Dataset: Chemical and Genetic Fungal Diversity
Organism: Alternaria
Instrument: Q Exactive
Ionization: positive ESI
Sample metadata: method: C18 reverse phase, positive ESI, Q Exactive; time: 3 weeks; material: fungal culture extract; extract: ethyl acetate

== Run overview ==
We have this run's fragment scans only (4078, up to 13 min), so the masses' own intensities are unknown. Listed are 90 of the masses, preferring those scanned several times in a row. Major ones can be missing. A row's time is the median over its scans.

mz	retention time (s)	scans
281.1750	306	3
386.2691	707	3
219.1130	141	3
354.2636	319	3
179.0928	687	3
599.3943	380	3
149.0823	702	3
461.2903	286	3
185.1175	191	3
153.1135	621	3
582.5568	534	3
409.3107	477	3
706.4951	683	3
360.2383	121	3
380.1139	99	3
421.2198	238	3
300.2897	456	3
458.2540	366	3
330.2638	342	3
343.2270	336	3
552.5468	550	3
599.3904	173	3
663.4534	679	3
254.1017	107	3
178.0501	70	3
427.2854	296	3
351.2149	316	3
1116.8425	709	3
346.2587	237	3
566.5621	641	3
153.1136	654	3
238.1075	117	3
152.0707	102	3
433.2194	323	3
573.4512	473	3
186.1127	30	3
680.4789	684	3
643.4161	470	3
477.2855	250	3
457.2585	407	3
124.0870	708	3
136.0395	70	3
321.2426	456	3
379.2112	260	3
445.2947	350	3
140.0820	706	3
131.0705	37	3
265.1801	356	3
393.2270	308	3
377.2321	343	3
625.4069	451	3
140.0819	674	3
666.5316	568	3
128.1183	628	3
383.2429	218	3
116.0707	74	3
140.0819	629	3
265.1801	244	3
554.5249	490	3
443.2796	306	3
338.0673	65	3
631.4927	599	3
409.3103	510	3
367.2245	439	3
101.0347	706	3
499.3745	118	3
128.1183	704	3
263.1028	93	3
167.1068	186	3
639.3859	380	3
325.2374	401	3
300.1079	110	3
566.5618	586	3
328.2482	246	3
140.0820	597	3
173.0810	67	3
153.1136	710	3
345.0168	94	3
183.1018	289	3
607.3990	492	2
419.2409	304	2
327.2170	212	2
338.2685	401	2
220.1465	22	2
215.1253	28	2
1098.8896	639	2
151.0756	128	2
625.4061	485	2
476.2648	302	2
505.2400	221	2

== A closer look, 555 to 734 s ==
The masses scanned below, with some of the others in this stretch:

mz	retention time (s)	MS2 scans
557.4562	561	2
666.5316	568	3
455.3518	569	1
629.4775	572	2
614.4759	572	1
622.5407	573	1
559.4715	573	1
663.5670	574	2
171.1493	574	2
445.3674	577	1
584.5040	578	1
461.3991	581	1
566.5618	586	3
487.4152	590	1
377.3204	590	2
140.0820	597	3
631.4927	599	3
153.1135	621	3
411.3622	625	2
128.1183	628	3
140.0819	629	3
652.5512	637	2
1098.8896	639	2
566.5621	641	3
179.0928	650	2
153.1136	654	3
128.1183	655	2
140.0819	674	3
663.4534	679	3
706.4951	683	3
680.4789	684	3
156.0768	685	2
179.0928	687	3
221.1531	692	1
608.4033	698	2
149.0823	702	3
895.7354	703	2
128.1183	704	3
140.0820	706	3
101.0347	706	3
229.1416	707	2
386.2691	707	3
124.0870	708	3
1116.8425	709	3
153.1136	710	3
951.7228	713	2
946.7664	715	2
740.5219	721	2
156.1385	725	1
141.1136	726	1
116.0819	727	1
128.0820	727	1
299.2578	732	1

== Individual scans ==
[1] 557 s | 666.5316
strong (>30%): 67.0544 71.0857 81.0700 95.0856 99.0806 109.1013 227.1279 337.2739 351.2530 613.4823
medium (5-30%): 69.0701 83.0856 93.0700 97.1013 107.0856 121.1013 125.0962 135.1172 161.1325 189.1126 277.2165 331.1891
Tentative composition C39H72NO7+. This ion alone may not settle the call.
Annotated peaks: 67.0544: C5H7+; 69.0701: C5H9+; 71.0857: C5H11+; 81.0700: C6H9+; 83.0856: C6H11+; 93.0700: C7H9+; 95.0856: C7H11+; 97.1013: C7H13+; 99.0806: C6H11O+; 107.0856: C8H11+; 109.1013: C8H13+; 125.0962: C8H13O+; 135.1172: C10H15+; 161.1325: C12H17+; 189.1126: C9H17O4+; 227.1279: C12H19O4+; 277.2165: C18H29O2+; 337.2739: C21H37O3+; 351.2530: C21H35O4+; 613.4823: C39H65O5+ loss of 2 H2O + NH3

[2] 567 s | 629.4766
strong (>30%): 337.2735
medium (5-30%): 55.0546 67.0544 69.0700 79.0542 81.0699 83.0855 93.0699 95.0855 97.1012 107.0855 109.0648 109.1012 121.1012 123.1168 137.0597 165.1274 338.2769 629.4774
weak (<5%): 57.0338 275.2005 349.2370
Formula only (level 4): ion C39H65O6+; adduct uncertain.
Annotated peaks: 55.0546: C4H7+; 57.0338: C3H5O+; 67.0544: C5H7+; 69.0700: C5H9+; 79.0542: C6H7+; 81.0699: C6H9+; 83.0855: C6H11+; 93.0699: C7H9+; 95.0855: C7H11+; 97.1012: C7H13+; 107.0855: C8H11+; 109.0648: C7H9O+; 109.1012: C8H13+; 123.1168: C9H15+; 137.0597: C8H9O2+; 165.1274: C11H17O+; 275.2005: C18H27O2+; 337.2735: C21H37O3+; 349.2370: C21H33O4+; 629.4774: precursor

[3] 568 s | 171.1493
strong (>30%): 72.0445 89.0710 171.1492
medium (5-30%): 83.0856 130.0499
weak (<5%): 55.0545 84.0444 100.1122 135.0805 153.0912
Ion C9H19N2O+, likely [M+H]+ of C9H18N2O; structure open.
Ranked candidates for C9H18N2O [M+H]+: 3-Cyclohexyl-1,1-dimethylurea, CN(C)C(=O)NC1CCCCC1: 0.14; not listed: 0.86
Annotated peaks: 55.0545: C4H7+ loss of C5H12N2O; 72.0445: C3H6NO+ loss of C6H13N; 83.0856: C6H11+ loss of C3H8N2O; 84.0444: C4H6NO+ loss of C5H13N; 89.0710: C3H9N2O+ loss of C6H10; 100.1122: C6H14N+ loss of C3H5NO; 171.1492: precursor

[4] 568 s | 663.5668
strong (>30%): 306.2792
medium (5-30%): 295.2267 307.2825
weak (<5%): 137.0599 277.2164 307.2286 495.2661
Composition C40H75N2O5+; not identified further. This ion alone may not settle the call.
Annotated peaks: 137.0599: C8H9O2+; 277.2164: C18H29O2+; 295.2267: C18H31O3+; 306.2792: C20H36NO+

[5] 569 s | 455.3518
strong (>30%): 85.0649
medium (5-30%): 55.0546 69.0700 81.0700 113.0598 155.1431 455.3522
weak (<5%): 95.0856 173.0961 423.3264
Composition C30H47O3+; not identified further.
Annotated peaks: 55.0546: C4H7+; 69.0700: C5H9+; 81.0700: C6H9+; 85.0649: C5H9O+; 95.0856: C7H11+; 113.0598: C6H9O2+; 155.1431: C10H19O+; 455.3522: precursor

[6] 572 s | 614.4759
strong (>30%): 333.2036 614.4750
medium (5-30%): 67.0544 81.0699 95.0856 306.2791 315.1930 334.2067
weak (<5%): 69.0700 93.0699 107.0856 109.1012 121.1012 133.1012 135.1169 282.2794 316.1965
Low-mass fragments fit 109.1012 C8H13+, 95.0856 C7H11+, 81.0699 C6H9+, 67.0544 C5H7+.

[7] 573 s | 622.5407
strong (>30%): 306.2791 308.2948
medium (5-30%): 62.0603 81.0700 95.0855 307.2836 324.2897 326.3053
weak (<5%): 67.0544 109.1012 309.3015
Composition C38H72NO5+; not identified further. Likely class: Fatty Acyls.
Annotated peaks: 62.0603: C2H8NO+; 81.0700: C6H9+; 95.0855: C7H11+; 109.1012: C8H13+; 306.2791: C20H36NO+; 308.2948: C20H38NO+; 324.2897: C20H38NO2+; 326.3053: C20H40NO2+

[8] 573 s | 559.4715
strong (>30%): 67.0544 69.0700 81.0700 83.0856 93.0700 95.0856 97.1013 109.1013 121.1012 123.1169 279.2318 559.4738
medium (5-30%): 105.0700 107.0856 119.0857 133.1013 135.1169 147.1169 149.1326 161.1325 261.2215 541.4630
Tentative composition C36H63O4+.
Annotated peaks: 67.0544: C5H7+; 69.0700: C5H9+; 81.0700: C6H9+; 83.0856: C6H11+; 93.0700: C7H9+; 95.0856: C7H11+; 97.1013: C7H13+; 105.0700: C8H9+; 107.0856: C8H11+; 109.1013: C8H13+; 119.0857: C9H11+; 123.1169: C9H15+; 135.1169: C10H15+; 147.1169: C11H15+; 149.1326: C11H17+; 161.1325: C12H17+; 261.2215: C18H29O+; 279.2318: C18H31O2+; 541.4630: C36H61O3+ loss of H2O; 559.4738: precursor

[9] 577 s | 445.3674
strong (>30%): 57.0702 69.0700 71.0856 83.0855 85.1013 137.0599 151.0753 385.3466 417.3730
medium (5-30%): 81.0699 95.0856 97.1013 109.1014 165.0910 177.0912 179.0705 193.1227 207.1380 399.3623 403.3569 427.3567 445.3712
Composition C29H49O3+; not identified further. Likely class: Prenol lipids.
Annotated peaks: 57.0702: C4H9+; 69.0700: C5H9+; 71.0856: C5H11+; 81.0699: C6H9+; 83.0855: C6H11+; 85.1013: C6H13+; 95.0856: C7H11+; 97.1013: C7H13+; 109.1014: C8H13+; 137.0599: C8H9O2+; 151.0753: C9H11O2+; 165.0910: C10H13O2+; 177.0912: C11H13O2+; 179.0705: C10H11O3+; 193.1227: C12H17O2+; 207.1380: C13H19O2+; 385.3466: C27H45O+ loss of C2H4O2; 399.3623: C28H47O+ loss of CH2O2; 403.3569: C27H47O2+ loss of C2H2O; 417.3730: C28H49O2+ loss of CO; 427.3567: C29H47O2+ loss of H2O; 445.3712: precursor

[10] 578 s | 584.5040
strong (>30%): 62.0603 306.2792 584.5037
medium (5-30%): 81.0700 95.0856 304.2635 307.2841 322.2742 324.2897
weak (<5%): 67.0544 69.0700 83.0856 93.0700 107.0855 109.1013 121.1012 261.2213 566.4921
Ion C38H66NO3+, likely [M+H]+ of C38H65NO3; structure open.
Ranked candidates for C38H65NO3 [M+H]+: CCC=CCC=CCC=CCCCCCCCC(=O)OCCNC(=O)CCCCCCCC=CCC=CCCCCC (in silico): 0.10; CCC=CCC=CCC=CCCCCCCCC(=O)N(CCO)C(=O)CCCCCCCC=CCC=CCCCCC (in silico): 0.05; not listed: 0.85
Annotated peaks: 62.0603: C2H8NO+; 81.0700: C6H9+; 95.0856: C7H11+; 261.2213: C18H29O+; 304.2635: C20H34NO+; 306.2792: C20H36NO+; 322.2742: C20H36NO2+; 324.2897: C20H38NO2+; 566.4921: C38H64NO2+ loss of H2O; 584.5037: precursor

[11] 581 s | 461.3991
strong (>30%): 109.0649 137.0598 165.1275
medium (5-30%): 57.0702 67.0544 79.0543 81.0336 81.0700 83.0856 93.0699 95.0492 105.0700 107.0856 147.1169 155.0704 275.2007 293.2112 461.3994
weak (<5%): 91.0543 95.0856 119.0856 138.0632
Tentative composition C30H53O3+.
Annotated peaks: 57.0702: C4H9+; 67.0544: C5H7+; 79.0543: C6H7+; 81.0336: C5H5O+; 81.0700: C6H9+; 83.0856: C6H11+; 91.0543: C7H7+; 93.0699: C7H9+; 95.0492: C6H7O+; 95.0856: C7H11+; 105.0700: C8H9+; 107.0856: C8H11+; 109.0649: C7H9O+; 119.0856: C9H11+; 137.0598: C8H9O2+; 147.1169: C11H15+; 155.0704: C8H11O3+; 165.1275: C11H17O+; 275.2007: C18H27O2+ loss of C12H26O; 293.2112: C18H29O3+ loss of C12H24; 461.3994: precursor

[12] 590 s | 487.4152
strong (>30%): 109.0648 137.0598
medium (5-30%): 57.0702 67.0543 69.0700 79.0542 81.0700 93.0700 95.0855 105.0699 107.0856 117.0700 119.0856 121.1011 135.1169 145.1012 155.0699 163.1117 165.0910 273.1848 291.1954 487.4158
Formula C32H54O3 ([M+H]+), rings plus double bonds: 6. No structure assigned.
Annotated peaks: 57.0702: C4H9+; 67.0543: C5H7+; 69.0700: C5H9+; 79.0542: C6H7+; 81.0700: C6H9+; 93.0700: C7H9+; 95.0855: C7H11+; 105.0699: C8H9+; 107.0856: C8H11+; 109.0648: C7H9O+; 117.0700: C9H9+; 119.0856: C9H11+; 135.1169: C10H15+; 137.0598: C8H9O2+; 145.1012: C11H13+; 155.0699: C8H11O3+; 163.1117: C11H15O+; 165.0910: C10H13O2+; 273.1848: C18H25O2+; 291.1954: C18H27O3+ loss of C14H28; 487.4158: precursor

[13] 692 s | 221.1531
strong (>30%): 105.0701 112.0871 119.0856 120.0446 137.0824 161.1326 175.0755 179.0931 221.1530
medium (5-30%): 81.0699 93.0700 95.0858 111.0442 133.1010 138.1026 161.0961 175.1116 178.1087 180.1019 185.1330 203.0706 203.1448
Tentative composition C14H21O2+.

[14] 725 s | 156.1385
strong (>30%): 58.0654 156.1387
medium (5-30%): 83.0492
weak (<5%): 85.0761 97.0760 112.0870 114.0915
Composition C9H18NO+; not identified further.
Annotated peaks: 58.0654: C3H8N+ loss of C6H10O; 83.0492: C5H7O+ loss of C4H11N; 156.1387: precursor

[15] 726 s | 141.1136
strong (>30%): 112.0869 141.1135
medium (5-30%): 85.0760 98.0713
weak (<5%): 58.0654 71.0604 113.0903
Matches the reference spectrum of Methenamine. Formula C6H12N4, ion [M+H]+, structure C1N2CN3CN1CN(C2)C3. Compound class: Organoheterocyclic compounds / Triazinanes.
Annotated peaks: 58.0654: C3H8N+ loss of C3H5N3; 71.0604: C3H7N2+ loss of C3H6N2; 85.0760: C4H9N2+ loss of C2H4N2; 98.0713: C4H8N3+ loss of C2H5N; 112.0869: C5H10N3+ loss of CH3N; 141.1135: precursor

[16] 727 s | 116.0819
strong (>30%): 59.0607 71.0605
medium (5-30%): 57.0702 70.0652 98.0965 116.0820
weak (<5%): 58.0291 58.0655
Ion C4H10N3O+, likely [M+H]+ of C4H9N3O; structure open.
Ranked candidates for C4H9N3O [M+H]+: 5-amino-1,3-diazinan-4-one, NC1CNCNC1=O: 0.13; not listed: 0.87
Annotated peaks: 58.0291: C2H4NO+ loss of C2H6N2; 59.0607: C2H7N2+ loss of C2H3NO; 71.0605: C3H7N2+ loss of CH3NO; 116.0820: precursor

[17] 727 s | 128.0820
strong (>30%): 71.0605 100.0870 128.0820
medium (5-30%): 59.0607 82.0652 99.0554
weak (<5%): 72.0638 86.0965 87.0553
Ion C5H10N3O+, likely [M+H]+ of C5H9N3O; structure open.
Annotated peaks: 59.0607: C2H7N2+ loss of C3H3NO; 71.0605: C3H7N2+ loss of C2H3NO; 87.0553: C3H7N2O+ loss of C2H3N; 99.0554: C4H7N2O+ loss of CH3N; 100.0870: C4H10N3+ loss of CO; 128.0820: precursor

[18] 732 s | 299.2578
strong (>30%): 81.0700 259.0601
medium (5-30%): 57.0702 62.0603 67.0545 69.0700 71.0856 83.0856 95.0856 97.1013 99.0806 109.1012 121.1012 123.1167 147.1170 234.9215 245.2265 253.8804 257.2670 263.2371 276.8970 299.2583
Composition C18H35O3+; not identified further.
Annotated peaks: 57.0702: C4H9+; 67.0545: C5H7+; 69.0700: C5H9+; 71.0856: C5H11+; 81.0700: C6H9+; 83.0856: C6H11+; 95.0856: C7H11+; 97.1013: C7H13+; 99.0806: C6H11O+; 109.1012: C8H13+ loss of C10H22O3; 123.1167: C9H15+ loss of C9H20O3; 147.1170: C11H15+; 245.2265: C18H29+ loss of 3 H2O; 263.2371: C18H31O+ loss of 2 H2O; 299.2583: precursor

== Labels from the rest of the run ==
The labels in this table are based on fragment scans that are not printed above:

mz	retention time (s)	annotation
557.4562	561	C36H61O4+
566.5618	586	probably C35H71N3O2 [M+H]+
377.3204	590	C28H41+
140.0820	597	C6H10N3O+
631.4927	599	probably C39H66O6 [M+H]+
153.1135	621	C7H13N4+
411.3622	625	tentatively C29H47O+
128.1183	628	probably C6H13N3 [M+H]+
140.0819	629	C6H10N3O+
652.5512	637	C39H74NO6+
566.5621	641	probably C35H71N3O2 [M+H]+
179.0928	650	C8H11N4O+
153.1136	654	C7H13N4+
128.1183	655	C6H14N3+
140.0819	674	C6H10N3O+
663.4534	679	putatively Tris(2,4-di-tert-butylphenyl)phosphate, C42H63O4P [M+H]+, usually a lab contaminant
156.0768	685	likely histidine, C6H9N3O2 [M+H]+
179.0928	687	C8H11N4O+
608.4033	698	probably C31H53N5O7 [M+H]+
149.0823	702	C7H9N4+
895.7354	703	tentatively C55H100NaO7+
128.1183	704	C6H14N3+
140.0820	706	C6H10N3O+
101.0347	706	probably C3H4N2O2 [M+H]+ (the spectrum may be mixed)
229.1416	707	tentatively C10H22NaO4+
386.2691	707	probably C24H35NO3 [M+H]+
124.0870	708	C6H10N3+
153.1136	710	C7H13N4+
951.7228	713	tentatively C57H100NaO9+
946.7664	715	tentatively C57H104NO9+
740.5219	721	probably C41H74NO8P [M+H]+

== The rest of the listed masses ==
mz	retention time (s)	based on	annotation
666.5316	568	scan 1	tentatively C39H72NO7+
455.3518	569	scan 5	C30H47O3+
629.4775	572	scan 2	C39H65O6+
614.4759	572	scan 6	unknown
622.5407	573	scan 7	C38H72NO5+
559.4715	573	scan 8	tentatively C36H63O4+
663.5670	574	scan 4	probably C40H75N2O5+
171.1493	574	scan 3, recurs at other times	probably C9H18N2O [M+H]+ (perhaps background, or a peak's tail)
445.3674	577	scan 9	C29H49O3+
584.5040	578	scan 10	probably C38H65NO3 [M+H]+
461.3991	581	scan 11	tentatively C30H53O3+
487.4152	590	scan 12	probably C32H54O3 [M+H]+
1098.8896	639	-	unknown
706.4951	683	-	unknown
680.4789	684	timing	probably [M+NH4]+ of the molecule that gives 663.4534 (putatively Tris(2,4-di-tert-butylphenyl)phosphate), usually a lab contaminant
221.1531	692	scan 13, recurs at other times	tentatively C14H21O2+ (perhaps background, or a peak's tail)
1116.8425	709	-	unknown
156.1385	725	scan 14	C9H18NO+
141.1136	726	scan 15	putatively Methenamine, C6H12N4 [M+H]+, usually a lab contaminant
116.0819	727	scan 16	probably C4H9N3O [M+H]+
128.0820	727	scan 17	probably C5H9N3O [M+H]+
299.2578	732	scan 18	C18H35O3+

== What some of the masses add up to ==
- At 679 s, 2 masses probably come from one molecule, putatively Tris(2,4-di-tert-butylphenyl)phosphate (C42H63O4P), usually a lab contaminant: 663.4534 [M+H]+ and 680.4789 [M+NH4]+.